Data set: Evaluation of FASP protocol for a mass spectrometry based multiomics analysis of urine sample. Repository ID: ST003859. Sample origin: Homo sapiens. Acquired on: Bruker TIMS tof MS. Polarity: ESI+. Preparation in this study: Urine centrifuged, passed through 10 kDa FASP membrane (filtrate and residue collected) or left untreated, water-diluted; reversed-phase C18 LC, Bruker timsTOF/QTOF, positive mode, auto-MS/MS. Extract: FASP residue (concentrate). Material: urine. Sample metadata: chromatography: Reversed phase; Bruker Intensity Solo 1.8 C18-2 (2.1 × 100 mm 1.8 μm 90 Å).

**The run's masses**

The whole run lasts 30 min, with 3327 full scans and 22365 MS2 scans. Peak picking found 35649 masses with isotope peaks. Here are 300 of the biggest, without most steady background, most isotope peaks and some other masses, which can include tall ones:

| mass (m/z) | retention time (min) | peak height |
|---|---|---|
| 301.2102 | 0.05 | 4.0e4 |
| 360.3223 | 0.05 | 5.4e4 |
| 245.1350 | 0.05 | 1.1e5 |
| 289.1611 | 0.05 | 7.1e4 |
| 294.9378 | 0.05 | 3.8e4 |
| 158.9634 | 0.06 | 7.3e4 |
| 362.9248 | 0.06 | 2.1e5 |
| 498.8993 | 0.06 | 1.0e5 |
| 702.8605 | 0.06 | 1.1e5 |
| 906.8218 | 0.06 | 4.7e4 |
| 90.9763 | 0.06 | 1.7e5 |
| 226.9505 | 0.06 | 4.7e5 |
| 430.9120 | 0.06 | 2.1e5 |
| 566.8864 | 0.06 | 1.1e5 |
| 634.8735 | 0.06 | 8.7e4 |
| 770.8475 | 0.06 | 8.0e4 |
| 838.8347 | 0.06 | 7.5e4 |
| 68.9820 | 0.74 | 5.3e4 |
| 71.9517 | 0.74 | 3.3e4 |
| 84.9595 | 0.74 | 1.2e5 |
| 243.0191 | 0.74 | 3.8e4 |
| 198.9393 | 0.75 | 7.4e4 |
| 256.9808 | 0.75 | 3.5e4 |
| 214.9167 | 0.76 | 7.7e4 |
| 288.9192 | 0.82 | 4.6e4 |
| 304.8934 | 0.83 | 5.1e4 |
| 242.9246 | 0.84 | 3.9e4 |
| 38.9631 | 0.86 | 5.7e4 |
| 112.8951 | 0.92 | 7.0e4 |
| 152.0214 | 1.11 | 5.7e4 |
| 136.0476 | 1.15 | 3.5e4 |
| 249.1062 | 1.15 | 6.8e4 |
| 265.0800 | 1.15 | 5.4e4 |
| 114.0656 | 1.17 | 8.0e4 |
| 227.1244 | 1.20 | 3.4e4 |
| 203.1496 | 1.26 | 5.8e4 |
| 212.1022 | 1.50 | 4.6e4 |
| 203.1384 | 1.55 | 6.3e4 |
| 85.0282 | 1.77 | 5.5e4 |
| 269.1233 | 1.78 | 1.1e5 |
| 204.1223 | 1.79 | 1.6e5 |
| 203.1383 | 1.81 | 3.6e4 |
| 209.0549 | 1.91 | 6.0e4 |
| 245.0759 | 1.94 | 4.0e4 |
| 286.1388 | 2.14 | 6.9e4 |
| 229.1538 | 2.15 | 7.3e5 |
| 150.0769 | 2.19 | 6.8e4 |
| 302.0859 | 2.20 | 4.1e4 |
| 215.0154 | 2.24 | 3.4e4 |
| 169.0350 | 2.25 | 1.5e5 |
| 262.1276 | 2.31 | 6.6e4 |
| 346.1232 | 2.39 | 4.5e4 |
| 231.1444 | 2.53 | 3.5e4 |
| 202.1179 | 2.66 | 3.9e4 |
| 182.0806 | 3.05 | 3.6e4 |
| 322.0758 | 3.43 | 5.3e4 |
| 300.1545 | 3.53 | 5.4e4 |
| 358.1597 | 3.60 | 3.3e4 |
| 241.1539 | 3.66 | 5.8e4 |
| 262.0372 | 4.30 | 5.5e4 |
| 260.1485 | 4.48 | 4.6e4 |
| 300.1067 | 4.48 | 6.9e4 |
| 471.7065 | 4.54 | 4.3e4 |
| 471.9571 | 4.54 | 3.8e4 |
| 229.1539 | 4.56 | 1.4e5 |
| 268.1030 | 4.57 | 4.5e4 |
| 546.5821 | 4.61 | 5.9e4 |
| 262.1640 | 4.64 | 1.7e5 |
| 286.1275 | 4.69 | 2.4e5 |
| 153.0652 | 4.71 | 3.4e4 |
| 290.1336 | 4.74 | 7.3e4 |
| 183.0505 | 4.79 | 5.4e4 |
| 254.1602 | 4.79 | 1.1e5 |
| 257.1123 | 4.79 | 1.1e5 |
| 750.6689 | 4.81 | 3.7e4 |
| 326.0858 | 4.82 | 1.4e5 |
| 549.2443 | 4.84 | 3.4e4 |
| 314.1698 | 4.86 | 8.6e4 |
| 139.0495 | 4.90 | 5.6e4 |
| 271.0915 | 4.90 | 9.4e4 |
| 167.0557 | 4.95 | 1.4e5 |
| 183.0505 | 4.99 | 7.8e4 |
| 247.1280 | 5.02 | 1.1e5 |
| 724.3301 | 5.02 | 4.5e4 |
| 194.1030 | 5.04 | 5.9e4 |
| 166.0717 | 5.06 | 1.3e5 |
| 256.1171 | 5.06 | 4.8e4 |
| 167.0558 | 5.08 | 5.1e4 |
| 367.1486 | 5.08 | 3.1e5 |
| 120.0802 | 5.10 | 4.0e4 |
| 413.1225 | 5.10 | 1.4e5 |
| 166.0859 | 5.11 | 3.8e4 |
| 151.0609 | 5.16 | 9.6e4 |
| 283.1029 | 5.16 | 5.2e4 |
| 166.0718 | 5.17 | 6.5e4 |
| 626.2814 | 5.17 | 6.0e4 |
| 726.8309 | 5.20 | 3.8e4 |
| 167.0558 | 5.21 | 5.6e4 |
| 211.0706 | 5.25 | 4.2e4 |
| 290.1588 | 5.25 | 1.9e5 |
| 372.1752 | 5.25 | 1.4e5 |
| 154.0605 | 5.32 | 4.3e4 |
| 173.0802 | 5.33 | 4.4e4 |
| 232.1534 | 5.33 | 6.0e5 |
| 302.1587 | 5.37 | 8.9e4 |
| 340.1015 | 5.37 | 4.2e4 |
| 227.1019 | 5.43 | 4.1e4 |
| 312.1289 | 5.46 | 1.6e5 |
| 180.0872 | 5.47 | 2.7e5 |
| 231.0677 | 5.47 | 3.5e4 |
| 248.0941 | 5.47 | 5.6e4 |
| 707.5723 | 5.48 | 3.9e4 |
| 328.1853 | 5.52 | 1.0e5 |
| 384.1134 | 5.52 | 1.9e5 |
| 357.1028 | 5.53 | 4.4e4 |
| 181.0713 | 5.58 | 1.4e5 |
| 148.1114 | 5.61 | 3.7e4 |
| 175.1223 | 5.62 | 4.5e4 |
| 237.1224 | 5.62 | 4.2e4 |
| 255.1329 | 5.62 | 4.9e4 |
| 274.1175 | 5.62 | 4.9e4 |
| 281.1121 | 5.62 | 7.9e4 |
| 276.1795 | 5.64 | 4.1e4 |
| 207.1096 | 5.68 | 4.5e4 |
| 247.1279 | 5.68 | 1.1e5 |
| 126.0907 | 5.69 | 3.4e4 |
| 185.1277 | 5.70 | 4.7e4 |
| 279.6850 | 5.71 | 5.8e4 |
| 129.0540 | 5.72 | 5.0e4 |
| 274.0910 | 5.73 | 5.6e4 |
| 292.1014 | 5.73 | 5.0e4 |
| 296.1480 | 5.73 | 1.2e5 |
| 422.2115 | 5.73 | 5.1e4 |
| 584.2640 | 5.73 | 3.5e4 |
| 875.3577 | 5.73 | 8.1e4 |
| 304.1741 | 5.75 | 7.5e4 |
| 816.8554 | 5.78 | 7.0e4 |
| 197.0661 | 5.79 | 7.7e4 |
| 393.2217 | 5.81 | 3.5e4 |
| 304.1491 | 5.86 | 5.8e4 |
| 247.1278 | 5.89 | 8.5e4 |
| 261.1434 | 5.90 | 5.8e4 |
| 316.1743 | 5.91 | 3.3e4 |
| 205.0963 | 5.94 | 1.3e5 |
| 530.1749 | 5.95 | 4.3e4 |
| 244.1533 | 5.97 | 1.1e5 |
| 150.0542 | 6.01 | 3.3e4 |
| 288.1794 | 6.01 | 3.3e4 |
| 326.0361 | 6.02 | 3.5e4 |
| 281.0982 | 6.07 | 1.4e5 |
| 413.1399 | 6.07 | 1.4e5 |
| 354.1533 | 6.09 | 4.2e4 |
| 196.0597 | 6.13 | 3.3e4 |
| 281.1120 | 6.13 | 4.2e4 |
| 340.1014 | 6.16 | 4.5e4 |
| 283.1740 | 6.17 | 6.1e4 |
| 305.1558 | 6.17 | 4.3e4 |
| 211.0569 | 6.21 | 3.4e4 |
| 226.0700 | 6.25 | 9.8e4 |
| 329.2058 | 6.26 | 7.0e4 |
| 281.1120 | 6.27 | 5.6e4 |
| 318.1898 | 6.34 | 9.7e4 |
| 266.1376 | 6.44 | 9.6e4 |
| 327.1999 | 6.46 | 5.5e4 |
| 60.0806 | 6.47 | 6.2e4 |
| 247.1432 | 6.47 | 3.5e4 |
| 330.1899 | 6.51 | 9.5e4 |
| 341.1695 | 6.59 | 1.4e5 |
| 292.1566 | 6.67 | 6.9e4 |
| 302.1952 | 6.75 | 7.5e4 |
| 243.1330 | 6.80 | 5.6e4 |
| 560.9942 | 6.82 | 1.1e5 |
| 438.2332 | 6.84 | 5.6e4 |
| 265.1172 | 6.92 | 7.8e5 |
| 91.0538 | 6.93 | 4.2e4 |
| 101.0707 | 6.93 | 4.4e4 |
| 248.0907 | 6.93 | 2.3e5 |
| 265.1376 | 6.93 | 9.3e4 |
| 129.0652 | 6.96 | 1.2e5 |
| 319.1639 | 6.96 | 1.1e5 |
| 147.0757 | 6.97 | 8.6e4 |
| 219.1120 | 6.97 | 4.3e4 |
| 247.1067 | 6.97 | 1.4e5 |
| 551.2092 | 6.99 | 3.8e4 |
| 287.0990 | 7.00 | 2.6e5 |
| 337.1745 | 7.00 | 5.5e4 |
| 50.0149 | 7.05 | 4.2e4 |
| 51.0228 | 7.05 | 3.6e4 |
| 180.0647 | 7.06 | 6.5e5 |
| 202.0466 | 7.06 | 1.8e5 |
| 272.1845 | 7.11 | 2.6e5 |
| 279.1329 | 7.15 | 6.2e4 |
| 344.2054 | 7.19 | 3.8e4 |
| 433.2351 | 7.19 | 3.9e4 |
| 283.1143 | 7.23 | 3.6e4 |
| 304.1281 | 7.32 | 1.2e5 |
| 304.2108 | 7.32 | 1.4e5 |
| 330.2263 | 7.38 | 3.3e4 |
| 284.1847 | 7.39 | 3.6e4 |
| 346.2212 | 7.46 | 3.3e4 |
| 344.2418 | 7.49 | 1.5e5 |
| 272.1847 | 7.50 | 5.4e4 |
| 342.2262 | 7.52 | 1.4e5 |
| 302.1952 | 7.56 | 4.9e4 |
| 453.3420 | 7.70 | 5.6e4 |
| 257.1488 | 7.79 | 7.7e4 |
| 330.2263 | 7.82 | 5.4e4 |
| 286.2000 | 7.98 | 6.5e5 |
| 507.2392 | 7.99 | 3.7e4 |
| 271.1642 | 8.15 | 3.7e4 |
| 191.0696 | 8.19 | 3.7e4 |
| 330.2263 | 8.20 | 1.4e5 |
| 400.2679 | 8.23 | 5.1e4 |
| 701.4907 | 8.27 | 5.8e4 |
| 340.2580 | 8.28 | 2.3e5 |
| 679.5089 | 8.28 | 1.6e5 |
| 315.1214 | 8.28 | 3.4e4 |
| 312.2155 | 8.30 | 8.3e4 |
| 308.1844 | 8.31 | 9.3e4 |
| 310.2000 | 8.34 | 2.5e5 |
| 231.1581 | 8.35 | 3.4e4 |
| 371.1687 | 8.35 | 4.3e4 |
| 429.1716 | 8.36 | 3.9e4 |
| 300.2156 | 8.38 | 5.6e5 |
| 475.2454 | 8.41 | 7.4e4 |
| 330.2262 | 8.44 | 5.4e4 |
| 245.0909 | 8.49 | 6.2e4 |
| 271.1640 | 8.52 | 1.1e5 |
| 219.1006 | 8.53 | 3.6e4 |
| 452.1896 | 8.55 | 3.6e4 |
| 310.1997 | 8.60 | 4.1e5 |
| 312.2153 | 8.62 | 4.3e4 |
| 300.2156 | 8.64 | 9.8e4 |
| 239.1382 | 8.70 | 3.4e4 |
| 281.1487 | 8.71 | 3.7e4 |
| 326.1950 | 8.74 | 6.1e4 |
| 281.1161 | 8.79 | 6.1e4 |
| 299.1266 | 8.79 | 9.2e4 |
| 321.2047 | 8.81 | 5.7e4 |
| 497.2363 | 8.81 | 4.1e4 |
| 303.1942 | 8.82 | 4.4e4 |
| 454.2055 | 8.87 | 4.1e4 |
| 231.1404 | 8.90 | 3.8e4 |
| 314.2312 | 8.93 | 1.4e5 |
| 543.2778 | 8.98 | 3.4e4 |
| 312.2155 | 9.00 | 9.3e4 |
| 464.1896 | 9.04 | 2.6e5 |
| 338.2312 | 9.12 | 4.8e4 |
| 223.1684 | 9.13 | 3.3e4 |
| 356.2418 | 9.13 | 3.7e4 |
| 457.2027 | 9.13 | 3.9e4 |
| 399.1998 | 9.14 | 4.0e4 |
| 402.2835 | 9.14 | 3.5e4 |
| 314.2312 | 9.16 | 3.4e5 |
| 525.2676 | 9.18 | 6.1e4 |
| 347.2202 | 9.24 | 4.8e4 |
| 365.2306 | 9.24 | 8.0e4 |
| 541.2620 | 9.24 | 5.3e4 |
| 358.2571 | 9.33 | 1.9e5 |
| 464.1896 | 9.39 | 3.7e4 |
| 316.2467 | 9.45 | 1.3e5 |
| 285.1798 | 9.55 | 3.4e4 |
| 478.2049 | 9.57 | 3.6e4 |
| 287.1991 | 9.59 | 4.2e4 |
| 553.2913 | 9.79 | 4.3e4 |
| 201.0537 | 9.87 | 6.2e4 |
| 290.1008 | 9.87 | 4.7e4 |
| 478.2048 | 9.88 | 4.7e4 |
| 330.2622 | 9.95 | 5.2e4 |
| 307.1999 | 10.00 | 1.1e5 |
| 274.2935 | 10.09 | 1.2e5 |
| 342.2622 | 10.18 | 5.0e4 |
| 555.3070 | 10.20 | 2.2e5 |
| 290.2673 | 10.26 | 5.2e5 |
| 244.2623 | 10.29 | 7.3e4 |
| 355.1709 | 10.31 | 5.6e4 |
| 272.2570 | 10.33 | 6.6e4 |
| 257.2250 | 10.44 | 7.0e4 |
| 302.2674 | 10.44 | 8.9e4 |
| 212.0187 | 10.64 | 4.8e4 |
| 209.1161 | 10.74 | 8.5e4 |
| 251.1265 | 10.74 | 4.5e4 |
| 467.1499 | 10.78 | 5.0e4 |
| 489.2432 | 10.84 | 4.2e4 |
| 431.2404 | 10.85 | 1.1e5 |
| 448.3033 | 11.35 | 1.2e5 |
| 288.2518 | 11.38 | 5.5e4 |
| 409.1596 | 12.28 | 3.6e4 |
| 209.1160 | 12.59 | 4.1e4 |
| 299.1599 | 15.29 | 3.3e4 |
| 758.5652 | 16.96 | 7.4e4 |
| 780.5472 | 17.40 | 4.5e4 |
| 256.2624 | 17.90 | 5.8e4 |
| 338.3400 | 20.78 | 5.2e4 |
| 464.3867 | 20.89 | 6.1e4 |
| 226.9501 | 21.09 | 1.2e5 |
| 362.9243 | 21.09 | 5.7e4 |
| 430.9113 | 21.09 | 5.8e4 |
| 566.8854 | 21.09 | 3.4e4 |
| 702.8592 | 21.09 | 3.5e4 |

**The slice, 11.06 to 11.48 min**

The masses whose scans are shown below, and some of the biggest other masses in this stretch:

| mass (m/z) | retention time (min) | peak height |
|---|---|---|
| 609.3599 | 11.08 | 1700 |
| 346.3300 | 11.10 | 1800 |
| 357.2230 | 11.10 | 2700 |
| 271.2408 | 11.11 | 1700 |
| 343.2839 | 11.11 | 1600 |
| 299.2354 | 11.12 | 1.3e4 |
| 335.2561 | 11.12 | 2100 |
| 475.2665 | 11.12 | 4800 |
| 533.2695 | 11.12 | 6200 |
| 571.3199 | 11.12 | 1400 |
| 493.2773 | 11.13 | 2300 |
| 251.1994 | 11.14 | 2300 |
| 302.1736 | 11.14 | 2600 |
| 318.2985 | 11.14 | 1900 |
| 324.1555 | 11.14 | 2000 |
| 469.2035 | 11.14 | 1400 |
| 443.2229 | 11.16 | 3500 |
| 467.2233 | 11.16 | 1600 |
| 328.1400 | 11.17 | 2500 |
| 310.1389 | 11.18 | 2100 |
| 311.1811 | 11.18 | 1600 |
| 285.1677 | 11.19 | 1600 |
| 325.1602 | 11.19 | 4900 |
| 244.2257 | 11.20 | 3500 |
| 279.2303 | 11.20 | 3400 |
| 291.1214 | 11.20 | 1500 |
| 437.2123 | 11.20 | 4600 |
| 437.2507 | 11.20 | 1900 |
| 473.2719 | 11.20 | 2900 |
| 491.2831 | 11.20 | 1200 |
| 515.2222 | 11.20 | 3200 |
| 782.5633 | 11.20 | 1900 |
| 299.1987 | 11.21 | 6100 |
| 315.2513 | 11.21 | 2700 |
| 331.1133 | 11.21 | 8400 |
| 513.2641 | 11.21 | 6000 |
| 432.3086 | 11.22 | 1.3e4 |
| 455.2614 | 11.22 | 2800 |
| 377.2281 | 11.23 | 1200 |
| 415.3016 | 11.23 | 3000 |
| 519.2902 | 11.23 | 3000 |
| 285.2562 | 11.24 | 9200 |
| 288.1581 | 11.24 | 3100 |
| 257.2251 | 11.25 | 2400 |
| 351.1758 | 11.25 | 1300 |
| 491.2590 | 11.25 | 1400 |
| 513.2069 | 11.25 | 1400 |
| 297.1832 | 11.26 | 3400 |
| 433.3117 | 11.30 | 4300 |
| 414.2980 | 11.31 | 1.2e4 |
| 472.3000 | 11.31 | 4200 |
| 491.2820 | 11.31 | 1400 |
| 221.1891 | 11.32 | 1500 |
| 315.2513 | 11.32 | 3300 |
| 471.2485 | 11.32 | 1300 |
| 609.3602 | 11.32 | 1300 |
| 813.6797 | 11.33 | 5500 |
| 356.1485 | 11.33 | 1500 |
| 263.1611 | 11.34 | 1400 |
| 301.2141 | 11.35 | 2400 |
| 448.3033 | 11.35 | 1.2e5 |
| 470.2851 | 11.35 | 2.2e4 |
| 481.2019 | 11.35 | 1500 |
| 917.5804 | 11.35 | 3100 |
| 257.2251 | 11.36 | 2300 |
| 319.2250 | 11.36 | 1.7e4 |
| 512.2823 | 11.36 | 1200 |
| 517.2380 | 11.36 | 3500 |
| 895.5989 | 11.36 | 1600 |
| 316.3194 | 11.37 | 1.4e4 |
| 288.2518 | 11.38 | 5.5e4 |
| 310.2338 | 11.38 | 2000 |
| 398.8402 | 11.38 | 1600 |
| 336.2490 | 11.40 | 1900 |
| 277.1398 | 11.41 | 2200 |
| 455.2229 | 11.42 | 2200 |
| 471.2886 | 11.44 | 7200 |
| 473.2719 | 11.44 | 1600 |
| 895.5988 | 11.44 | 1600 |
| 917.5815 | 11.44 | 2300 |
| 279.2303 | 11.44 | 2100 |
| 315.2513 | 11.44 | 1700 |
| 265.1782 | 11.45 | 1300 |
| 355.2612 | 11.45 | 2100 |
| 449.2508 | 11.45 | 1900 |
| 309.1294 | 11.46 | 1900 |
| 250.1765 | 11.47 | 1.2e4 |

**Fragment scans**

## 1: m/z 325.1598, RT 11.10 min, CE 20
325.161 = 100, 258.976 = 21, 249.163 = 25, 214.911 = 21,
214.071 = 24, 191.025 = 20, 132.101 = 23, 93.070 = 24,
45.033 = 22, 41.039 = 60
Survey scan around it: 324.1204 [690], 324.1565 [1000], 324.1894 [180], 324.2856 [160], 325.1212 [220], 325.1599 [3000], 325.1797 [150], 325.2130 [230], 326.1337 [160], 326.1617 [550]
By mass alone: 132.101 C6H14NO2+, 45.033 C2H5O+. Formula: undetermined. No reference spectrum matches.

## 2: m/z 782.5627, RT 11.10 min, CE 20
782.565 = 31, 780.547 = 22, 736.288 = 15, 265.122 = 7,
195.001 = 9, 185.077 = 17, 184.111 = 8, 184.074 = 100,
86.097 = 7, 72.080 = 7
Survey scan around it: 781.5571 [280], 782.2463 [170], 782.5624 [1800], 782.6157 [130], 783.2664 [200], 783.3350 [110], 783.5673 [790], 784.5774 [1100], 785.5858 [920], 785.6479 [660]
Ion formula probably C42H82NNaO8P+.

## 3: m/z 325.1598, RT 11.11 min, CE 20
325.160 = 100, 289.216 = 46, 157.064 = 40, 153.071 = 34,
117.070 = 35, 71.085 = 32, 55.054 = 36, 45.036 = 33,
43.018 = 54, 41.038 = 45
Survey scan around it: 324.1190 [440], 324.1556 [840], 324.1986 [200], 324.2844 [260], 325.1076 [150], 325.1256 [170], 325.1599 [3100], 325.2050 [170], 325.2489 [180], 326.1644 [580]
By mass alone: 117.070 C9H9+, 71.085 C5H11+, 55.054 C4H7+, 43.018 C2H3O+, 41.038 C3H5+. Formula: undetermined. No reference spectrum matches.

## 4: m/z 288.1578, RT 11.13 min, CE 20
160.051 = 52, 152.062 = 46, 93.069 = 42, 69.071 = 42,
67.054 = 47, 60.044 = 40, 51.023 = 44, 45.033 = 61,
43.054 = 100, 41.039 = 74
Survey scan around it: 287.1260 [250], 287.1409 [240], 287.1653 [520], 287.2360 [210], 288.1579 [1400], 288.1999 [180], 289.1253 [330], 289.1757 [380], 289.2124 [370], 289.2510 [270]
Ion formula probably C17H22NO3+.
Fragment ions: 160.051 C10H8O2+• | 152.062 C12H8+• | 93.069 C7H9+ | 69.071 C5H9+ | 67.054 C5H7+ | 60.044 C2H6NO+ | 51.023 C4H3+ | 45.033 C2H5O+ | 43.054 C3H7+ | 41.039 C3H5+

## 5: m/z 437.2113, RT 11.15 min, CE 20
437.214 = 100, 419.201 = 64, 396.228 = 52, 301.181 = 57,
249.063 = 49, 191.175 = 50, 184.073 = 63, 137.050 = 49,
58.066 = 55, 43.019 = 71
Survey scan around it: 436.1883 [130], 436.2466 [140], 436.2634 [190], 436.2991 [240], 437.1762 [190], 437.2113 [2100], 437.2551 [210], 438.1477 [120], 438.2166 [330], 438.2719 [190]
Losses from the precursor: H2O to 419.201. Formula: undetermined. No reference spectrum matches.

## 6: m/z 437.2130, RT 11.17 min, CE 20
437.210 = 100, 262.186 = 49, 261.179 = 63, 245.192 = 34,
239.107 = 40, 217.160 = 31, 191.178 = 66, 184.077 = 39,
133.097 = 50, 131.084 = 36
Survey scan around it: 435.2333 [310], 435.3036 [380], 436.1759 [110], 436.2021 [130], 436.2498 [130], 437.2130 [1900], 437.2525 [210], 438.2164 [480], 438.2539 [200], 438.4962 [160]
By mass alone: 133.097 C5H13N2O2+. Formula: undetermined. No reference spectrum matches.

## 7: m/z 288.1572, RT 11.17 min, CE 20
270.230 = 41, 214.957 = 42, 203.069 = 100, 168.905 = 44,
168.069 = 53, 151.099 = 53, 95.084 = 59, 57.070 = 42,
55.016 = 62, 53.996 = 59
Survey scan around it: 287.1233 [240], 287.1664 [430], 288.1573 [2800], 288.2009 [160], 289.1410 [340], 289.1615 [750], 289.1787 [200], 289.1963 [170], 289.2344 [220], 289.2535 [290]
Ion formula probably C17H22NO3+. This scan alone may not settle the call. Some main peaks are unassigned, so the spectrum may be mixed.

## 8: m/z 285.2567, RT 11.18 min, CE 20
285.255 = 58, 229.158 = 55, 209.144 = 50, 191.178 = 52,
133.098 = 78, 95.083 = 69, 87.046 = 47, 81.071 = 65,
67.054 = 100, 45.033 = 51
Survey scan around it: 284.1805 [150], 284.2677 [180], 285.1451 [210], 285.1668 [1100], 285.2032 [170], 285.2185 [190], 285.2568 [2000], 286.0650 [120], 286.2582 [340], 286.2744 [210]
Ion formula probably C21H33+. This scan alone may not settle the call. Some main peaks are unassigned, so the spectrum may be mixed. The spectrum may be mixed.

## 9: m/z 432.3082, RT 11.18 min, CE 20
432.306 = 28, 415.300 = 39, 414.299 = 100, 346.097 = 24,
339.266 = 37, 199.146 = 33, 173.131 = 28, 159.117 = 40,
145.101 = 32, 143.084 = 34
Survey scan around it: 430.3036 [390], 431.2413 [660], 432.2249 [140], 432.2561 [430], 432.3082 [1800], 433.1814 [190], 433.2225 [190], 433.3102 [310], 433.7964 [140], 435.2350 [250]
Ion formula probably C26H42NO4+.

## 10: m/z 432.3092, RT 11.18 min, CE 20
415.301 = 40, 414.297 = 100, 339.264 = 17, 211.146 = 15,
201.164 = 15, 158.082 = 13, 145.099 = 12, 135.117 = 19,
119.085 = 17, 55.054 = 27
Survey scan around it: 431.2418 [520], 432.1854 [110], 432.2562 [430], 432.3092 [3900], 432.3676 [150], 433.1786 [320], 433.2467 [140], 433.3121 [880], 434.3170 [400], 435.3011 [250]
Ion formula C26H42NO4+; adduct and structure open.
Fragment ions: 414.297 C26H40NO3+ loss of H2O | 201.164 C15H21+ | 135.117 C10H15+ | 119.085 C9H11+ | 55.054 C4H7+

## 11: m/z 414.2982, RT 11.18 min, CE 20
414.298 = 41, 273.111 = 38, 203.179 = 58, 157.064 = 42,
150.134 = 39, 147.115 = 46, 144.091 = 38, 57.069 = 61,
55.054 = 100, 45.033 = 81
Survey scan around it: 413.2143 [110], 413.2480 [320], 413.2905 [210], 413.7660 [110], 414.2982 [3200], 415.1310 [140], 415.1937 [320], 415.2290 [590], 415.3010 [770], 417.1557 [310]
Ion formula probably C26H40NO3+. This ion alone may not settle the call.

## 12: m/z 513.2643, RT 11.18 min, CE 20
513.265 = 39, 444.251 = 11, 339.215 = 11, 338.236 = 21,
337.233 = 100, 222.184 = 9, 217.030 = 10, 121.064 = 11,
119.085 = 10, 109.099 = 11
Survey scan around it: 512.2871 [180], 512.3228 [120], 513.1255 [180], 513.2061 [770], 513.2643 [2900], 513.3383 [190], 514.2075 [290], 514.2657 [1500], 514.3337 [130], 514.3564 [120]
Ion formula probably C24H42NaO10+.
Fragment ions: 513.265 C24H42NaO10+ precursor | 339.215 C19H31O5+ | 337.233 C18H34NaO4+ | 217.030 C6H10NaO7+ | 121.064 C8H9O+ | 119.085 C9H11+

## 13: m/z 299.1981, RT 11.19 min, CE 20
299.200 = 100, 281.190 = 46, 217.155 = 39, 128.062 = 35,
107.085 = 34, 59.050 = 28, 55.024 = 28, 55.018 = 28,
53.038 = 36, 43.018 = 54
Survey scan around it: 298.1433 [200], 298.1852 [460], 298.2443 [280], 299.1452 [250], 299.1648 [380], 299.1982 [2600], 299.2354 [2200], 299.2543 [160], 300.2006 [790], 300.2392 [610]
Ion formula probably C20H27O2+. This scan alone may not settle the call. The spectrum may be mixed.

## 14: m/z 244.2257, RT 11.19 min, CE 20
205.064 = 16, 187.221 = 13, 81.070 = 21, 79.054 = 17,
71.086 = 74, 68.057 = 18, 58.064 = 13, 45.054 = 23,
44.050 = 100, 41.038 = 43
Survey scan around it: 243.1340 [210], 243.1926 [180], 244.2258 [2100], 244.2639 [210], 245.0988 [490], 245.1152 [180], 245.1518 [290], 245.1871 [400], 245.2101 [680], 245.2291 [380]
Ion formula probably C14H30NO2+.
Fragment ions: 81.070 C6H9+ | 79.054 C6H7+ | 71.086 C5H11+ | 44.050 C2H6N+ | 41.038 C3H5+

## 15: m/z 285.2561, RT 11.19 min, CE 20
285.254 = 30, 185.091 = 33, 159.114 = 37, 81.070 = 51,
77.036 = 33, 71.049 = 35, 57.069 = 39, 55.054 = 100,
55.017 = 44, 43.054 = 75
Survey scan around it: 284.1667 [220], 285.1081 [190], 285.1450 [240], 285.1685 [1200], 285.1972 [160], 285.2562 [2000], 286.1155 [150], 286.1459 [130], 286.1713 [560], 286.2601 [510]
Ion formula probably C21H33+. This scan alone may not settle the call. The spectrum may be mixed.
Fragment ions: 285.254 C21H33+ precursor | 81.070 C6H9+ | 57.069 C4H9+ | 55.054 C4H7+ | 43.054 C3H7+

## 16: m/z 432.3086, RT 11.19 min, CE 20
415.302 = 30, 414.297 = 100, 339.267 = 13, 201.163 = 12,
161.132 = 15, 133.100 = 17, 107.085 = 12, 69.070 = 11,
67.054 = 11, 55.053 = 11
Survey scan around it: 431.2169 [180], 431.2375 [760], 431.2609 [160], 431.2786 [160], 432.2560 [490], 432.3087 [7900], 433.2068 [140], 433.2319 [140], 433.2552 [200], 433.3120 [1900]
Tentatively glycodeoxycholic acid, CC(CCC(=O)NCC(=O)O)C1CCC2C3CCC4CC(O)CCC4(C)C3CC(O)C12C or a related isomer (C26H43NO5, [M+H-H2O]+).
Fragment ions: 414.297 C26H40NO3+ loss of H2O | 339.267 C24H35O+ loss of C2H7NO3 | 201.163 C15H21+ | 161.132 C12H17+ | 133.100 C10H13+ | 107.085 C8H11+ | 69.070 C5H9+ | 67.054 C5H7+ | 55.053 C4H7+

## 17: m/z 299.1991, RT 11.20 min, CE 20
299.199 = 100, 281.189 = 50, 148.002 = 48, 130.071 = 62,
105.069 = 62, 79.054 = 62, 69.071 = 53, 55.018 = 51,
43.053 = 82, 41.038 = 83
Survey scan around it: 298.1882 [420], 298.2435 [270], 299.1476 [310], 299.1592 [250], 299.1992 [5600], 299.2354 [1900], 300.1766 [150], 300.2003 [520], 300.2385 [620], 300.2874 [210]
Ion formula probably C20H27O2+.
Ranked candidates: 15-deoxy-PGJ2, CCCCCC=CC=C1C(=O)C=CC1CC=CCCCC(=O)O as [M+H-H2O]+ 9% | Norethynodrel, C#CC1(O)CCC2C3CCC4=C(CCC(=O)C4)C3CCC21C as [M+H]+ 6% | Norethindrone, C#CC1(O)CCC2C3CCC4=CC(=O)CCC4C3CCC21C as [M+H]+ 3% | something else 82%
Fragment ions: 299.199 C20H27O2+ precursor | 281.189 C20H25O+ loss of H2O | 105.069 C8H9+ | 79.054 C6H7+ | 55.018 C3H3O+ | 43.053 C3H7+ | 41.038 C3H5+

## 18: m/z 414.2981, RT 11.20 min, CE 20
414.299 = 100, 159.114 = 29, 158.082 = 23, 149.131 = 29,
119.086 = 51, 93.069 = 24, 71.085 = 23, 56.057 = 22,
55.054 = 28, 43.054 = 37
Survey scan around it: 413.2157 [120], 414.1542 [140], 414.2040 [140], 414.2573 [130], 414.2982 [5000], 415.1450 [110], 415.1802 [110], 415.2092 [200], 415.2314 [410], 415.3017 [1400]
Ion formula probably C26H40NO3+.

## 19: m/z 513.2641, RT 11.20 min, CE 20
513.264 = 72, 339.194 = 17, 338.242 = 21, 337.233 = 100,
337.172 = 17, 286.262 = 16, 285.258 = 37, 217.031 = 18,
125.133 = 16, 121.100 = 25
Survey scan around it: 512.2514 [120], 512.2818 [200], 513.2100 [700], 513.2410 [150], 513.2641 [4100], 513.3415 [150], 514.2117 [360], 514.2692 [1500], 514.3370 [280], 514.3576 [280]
Losses from the precursor: C6H8O6 to 337.233. By mass alone: 125.133 C9H17+, 121.100 C9H13+. Formula: undetermined. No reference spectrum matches.

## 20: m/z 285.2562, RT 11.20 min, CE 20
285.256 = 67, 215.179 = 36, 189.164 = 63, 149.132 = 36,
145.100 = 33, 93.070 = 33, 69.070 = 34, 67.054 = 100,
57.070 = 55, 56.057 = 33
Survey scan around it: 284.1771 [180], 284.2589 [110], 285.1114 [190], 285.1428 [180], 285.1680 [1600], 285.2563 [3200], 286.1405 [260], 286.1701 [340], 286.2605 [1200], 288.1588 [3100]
Ion formula probably C21H33+.
Fragment ions: 285.256 C21H33+ precursor | 215.179 C16H23+ loss of C5H10 | 189.164 C14H21+ loss of C7H12 | 149.132 C11H17+ | 145.100 C11H13+ | 93.070 C7H9+ | 69.070 C5H9+ | 67.054 C5H7+ | 57.070 C4H9+

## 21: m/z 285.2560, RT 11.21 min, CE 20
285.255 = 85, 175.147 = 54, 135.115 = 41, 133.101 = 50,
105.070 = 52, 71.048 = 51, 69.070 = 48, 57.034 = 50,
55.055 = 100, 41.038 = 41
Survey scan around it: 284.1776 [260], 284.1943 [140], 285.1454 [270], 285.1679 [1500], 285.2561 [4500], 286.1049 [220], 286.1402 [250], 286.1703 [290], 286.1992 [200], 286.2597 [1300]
Ion formula probably C21H33+.

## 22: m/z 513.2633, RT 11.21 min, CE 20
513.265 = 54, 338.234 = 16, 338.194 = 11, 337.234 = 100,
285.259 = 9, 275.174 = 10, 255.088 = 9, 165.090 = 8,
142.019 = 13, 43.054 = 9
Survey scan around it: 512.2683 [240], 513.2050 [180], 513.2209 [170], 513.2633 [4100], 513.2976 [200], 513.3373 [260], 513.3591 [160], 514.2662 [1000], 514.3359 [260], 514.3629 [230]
By mass alone: 43.054 C3H7+. Formula: undetermined. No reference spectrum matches.

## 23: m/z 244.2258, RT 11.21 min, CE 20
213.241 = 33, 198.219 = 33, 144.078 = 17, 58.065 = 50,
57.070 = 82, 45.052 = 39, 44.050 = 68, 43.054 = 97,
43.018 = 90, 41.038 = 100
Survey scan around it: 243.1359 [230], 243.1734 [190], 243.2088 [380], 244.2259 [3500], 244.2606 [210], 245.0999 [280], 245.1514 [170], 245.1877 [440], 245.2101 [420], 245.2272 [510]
Likely formula C14H29NO2 ([M+H]+, ion C14H30NO2+).
Fragment ions: 58.065 C3H8N+ | 57.070 C4H9+ | 44.050 C2H6N+ | 43.054 C3H7+ | 43.018 C2H3O+ | 41.038 C3H5+

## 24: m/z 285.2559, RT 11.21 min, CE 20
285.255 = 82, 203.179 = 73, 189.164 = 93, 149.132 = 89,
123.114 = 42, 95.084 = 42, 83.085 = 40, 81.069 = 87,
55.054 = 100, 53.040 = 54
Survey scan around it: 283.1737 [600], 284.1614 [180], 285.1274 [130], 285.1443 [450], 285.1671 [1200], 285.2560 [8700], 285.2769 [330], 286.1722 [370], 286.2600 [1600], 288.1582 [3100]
Tentative formulas, best first: C21H33+, score 0.57. If C21H33+: peaks explained: 203.179 C15H23+, 189.164 C14H21+, 149.132 C11H17+, 95.084 C7H11+, 83.085 C6H11+, 81.069 C6H9+, 55.054 C4H7+. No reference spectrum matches.

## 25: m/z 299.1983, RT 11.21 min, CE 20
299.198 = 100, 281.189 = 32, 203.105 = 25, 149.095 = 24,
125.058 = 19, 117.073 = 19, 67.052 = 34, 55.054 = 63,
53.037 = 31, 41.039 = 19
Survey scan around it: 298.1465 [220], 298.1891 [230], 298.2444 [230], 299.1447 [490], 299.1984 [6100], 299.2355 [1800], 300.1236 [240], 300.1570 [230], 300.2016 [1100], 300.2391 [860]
Ion formula probably C20H27O2+. This scan alone may not settle the call.

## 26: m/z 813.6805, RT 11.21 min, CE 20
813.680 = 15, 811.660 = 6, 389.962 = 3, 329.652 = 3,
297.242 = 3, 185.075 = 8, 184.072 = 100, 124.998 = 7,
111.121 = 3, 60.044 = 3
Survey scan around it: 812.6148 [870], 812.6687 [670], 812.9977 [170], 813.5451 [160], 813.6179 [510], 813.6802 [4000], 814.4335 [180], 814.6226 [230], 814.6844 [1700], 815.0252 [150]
[M+H]+ of SM 42:2;O2, C47H93N2O6P (rule-based lipid annotation).
Fragment ions: 813.680 C47H94N2O6P+ precursor | 184.072 C5H15NO4P+ | 124.998 C4HN2O3+

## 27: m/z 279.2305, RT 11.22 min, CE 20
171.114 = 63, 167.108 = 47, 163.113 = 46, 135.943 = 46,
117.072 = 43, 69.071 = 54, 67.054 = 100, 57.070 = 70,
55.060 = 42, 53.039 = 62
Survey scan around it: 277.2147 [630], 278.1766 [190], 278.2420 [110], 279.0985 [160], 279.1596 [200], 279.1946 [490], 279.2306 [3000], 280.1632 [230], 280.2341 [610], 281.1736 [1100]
Ion formula C18H31O2+; adduct and structure open. Some main peaks are unassigned, so the spectrum may be mixed.

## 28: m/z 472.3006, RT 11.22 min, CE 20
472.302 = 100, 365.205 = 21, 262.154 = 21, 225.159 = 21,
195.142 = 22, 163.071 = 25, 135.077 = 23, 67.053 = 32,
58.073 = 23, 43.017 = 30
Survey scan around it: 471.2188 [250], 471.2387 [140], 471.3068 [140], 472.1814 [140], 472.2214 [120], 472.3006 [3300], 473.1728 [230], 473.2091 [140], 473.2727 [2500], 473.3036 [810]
By mass alone: 43.017 C2H3O+. Formula: undetermined. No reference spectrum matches.

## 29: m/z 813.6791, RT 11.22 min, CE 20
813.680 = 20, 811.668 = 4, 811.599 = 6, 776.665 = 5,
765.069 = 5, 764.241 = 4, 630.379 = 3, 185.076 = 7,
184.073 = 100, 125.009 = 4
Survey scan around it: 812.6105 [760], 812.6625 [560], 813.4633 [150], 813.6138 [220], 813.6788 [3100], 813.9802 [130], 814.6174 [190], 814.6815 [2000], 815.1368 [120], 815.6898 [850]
Fragments are those of a sphingomyelin. Mass fits SM 42:2;O2, C47H93N2O6P, as [M+H]+.
Fragment ions: 813.680 C47H94N2O6P+ precursor | 184.073 C5H15NO4P+

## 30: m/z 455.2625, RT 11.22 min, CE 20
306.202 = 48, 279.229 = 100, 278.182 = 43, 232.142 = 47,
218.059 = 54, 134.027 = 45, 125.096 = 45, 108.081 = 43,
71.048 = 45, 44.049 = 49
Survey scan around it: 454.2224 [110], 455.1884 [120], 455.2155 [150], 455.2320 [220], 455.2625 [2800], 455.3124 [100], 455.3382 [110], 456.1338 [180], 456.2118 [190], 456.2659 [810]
By mass alone: 125.096 C8H13O+. Formula: undetermined. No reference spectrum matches.

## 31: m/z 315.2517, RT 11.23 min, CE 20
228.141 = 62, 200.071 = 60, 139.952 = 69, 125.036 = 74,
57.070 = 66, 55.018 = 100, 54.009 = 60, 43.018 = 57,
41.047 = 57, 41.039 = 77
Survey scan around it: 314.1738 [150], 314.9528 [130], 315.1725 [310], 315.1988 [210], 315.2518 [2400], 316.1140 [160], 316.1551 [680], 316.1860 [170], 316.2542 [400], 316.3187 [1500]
Ion formula probably C18H35O4+. Some main peaks are unassigned, so the spectrum may be mixed.

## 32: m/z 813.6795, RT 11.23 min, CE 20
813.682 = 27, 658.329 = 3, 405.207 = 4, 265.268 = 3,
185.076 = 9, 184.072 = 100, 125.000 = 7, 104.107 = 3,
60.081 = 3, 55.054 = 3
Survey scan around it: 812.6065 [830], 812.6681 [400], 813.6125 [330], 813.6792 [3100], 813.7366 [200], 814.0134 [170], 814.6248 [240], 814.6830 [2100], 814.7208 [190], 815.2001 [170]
SM 42:2;O2, C47H93N2O6P, [M+H]+; sphingomyelin by its class-specific fragments. Only the total of carbons and double bonds is known.
Fragment ions: 813.682 C47H94N2O6P+ precursor | 184.072 C5H15NO4P+ | 125.000 C2H6O4P+

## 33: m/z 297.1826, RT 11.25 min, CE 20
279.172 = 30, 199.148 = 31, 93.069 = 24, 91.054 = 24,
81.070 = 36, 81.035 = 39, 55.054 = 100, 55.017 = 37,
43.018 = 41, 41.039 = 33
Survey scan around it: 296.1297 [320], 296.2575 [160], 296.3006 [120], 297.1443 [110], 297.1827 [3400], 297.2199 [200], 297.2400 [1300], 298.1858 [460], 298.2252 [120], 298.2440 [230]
Losses from the precursor: H2O to 279.172. By mass alone: 93.069 C7H9+, 91.054 C7H7+, 81.070 C6H9+, 55.054 C4H7+, 43.018 C2H3O+, 41.039 C3H5+. Possible markers: 91.054 (benzyl or tropylium). Formula: undetermined. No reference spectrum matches.

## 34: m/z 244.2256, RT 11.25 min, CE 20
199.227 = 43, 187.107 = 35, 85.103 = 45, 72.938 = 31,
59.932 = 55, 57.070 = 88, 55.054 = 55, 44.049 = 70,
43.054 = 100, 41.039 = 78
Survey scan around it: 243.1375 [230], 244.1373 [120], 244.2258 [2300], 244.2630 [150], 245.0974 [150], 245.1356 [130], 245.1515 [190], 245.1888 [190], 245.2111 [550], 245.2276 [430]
Likely formula C14H29NO2 ([M+H]+, ion C14H30NO2+).
Fragment ions: 57.070 C4H9+ | 55.054 C4H7+ | 44.049 C2H6N+ | 43.054 C3H7+ | 41.039 C3H5+

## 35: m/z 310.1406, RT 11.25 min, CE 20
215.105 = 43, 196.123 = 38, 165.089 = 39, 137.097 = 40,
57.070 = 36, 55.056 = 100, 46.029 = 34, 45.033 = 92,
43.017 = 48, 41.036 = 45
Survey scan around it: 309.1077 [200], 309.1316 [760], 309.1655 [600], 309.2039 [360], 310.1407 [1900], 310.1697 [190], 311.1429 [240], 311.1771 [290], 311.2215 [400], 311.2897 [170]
Ion formula probably C17H21NNaO3+. This ion alone may not settle the call.
Fragment ions: 215.105 C14H15O2+ loss of C3H6NNaO | 165.089 C8H14NaO2+ | 57.070 C4H9+ | 46.029 CH4NO+ | 45.033 C2H5O+ | 43.017 C2H3O+

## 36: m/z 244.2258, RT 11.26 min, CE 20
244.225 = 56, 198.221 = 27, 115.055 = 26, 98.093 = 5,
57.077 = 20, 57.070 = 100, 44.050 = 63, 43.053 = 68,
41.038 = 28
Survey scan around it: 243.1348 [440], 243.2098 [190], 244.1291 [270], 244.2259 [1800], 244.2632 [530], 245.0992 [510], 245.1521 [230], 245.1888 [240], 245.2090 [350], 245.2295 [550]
Likely formula C14H29NO2 ([M+H]+, ion C14H30NO2+).
Fragment ions: 244.225 C14H30NO2+ precursor | 198.221 C13H28N+ loss of CH2O2 | 57.070 C4H9+ | 44.050 C2H6N+ | 43.053 C3H7+ | 41.038 C3H5+

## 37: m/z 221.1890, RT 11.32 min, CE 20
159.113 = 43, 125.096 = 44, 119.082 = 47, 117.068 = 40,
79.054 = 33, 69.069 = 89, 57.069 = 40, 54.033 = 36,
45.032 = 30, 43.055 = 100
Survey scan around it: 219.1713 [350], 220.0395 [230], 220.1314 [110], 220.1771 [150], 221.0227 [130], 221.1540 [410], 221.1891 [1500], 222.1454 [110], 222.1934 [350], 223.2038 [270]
Ion formula probably C15H25O+.

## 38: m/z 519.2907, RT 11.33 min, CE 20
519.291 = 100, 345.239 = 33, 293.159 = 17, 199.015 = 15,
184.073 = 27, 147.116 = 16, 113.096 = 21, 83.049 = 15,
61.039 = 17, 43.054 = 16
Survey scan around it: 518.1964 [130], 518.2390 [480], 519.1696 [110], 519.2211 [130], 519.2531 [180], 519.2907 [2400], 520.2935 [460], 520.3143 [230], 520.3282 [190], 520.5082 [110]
By mass alone: 147.116 C11H15+, 113.096 C7H13O+, 83.049 C5H7O+, 43.054 C3H7+. Formula: undetermined. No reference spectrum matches.

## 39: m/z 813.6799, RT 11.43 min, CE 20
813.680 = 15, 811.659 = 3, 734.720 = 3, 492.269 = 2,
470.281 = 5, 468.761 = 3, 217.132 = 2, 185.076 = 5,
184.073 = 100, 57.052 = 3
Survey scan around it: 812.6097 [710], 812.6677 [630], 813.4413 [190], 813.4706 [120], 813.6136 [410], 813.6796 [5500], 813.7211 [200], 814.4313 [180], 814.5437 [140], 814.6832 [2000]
Fragments are those of a sphingomyelin. Mass fits SM 42:2;O2, C47H93N2O6P, as [M+H]+. Only the total of carbons and double bonds is known.
Fragment ions: 813.680 C47H94N2O6P+ precursor | 184.073 C5H15NO4P+

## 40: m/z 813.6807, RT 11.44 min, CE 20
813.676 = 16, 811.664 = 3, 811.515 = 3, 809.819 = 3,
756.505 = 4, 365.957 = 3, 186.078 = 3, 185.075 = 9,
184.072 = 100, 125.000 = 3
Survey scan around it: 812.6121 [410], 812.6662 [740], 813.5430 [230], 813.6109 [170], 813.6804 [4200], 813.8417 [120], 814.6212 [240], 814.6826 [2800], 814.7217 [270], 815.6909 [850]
Lipid: SM 42:2;O2 (C47H93N2O6P, [M+H]+). Only the total of carbons and double bonds is known.
Fragment ions: 813.676 C47H94N2O6P+ precursor | 184.072 C5H15NO4P+

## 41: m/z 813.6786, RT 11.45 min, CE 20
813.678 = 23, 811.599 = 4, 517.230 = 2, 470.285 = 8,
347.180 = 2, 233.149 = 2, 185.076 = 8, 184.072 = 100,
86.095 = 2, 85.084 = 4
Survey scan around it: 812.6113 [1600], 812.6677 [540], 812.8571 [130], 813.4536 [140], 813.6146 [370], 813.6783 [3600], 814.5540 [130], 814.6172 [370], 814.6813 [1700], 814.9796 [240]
[M+H]+ of SM 42:2;O2, C47H93N2O6P (rule-based lipid annotation).
Fragment ions: 813.678 C47H94N2O6P+ precursor | 184.072 C5H15NO4P+

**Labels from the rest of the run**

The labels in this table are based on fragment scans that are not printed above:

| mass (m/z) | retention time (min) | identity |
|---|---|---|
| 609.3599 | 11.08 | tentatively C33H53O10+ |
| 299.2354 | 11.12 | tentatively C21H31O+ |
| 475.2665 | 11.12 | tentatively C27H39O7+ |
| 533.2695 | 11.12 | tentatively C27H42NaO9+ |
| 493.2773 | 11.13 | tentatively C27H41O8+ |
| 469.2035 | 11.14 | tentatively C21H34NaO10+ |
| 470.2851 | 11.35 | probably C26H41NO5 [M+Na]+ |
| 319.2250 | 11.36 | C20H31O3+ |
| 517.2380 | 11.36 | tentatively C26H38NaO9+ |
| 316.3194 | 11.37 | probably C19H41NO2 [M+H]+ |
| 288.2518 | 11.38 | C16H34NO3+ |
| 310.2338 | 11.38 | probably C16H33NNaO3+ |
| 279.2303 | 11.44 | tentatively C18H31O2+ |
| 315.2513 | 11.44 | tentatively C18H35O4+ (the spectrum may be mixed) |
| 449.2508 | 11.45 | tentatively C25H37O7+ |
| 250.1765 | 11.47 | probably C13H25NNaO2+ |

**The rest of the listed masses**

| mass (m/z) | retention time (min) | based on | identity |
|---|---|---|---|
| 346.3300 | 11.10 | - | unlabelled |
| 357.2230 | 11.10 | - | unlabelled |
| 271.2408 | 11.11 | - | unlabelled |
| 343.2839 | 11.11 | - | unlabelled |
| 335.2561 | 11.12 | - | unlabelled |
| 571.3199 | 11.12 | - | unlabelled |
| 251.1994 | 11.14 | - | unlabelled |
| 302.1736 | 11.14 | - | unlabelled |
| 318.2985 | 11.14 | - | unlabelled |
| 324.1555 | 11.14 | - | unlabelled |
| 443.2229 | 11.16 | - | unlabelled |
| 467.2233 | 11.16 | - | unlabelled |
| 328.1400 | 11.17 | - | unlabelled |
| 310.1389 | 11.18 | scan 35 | tentatively C17H21NNaO3+ |
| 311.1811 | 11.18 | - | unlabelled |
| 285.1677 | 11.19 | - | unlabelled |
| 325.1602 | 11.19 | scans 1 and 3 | unlabelled |
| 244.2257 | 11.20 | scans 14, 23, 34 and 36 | probably C14H29NO2 [M+H]+ |
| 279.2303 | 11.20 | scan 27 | probably C18H31O2+ (the spectrum may be mixed) |
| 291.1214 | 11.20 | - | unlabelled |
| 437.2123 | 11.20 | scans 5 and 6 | unlabelled |
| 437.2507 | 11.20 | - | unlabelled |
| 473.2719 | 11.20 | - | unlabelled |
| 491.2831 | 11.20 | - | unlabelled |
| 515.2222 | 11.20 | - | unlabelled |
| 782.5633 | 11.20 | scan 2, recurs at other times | tentatively C42H82NNaO8P+ (perhaps background, or a peak's tail) |
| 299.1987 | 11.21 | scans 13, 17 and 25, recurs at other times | tentatively C20H27O2+ (the spectrum may be mixed) (perhaps background, or a peak's tail) |
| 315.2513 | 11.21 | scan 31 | tentatively C18H35O4+ (the spectrum may be mixed) |
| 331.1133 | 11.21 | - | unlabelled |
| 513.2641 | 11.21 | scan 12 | tentatively C24H42NaO10+ |
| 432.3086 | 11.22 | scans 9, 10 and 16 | tentatively glycodeoxycholic acid or an isomer, C26H43NO5 [M+H-H2O]+ |
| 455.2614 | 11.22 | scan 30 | unlabelled |
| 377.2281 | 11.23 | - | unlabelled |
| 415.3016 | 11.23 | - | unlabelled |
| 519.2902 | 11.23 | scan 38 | unlabelled |
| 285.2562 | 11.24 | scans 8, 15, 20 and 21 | tentatively C21H33+ (the spectrum may be mixed) |
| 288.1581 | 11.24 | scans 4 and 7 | tentatively C17H22NO3+ |
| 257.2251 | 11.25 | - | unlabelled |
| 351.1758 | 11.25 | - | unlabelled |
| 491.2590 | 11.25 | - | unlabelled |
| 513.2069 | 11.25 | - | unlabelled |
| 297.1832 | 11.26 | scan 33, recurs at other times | unlabelled (perhaps background, or a peak's tail) |
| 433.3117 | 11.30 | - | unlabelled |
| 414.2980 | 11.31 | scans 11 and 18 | tentatively C26H40NO3+ |
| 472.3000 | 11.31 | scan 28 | unlabelled |
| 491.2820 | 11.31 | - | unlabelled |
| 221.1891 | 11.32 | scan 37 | tentatively C15H25O+ |
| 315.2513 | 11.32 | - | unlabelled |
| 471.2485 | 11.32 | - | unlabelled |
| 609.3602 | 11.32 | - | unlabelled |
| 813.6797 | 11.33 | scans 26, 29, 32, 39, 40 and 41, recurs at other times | SM 42:2;O2, C47H93N2O6P [M+H]+ (perhaps background, or a peak's tail) |
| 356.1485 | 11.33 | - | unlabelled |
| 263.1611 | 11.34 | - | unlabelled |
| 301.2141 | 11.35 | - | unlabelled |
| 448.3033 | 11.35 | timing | probably [M+H]+ of the molecule that gives 470.2851 (C26H41NO5) |
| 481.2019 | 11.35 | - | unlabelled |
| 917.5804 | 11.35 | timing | probably [2M+Na]+ of the molecule that gives 470.2851 (C26H41NO5) |
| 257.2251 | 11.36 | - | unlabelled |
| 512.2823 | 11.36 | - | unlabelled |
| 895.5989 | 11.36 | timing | probably [2M+H]+ of the molecule that gives 470.2851 (C26H41NO5) |
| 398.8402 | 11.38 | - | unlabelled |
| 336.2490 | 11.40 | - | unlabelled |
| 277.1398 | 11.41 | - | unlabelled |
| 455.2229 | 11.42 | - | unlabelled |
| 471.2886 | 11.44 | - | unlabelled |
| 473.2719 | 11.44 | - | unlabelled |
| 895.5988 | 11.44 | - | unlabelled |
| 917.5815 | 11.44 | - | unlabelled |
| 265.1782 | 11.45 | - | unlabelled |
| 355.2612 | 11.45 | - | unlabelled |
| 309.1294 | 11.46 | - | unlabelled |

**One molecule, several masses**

- At 11.35 min, 4 masses probably come from one molecule, C26H41NO5: 470.2851 [M+Na]+, 448.3033 [M+H]+, 895.5989 [2M+H]+ and 917.5804 [2M+Na]+.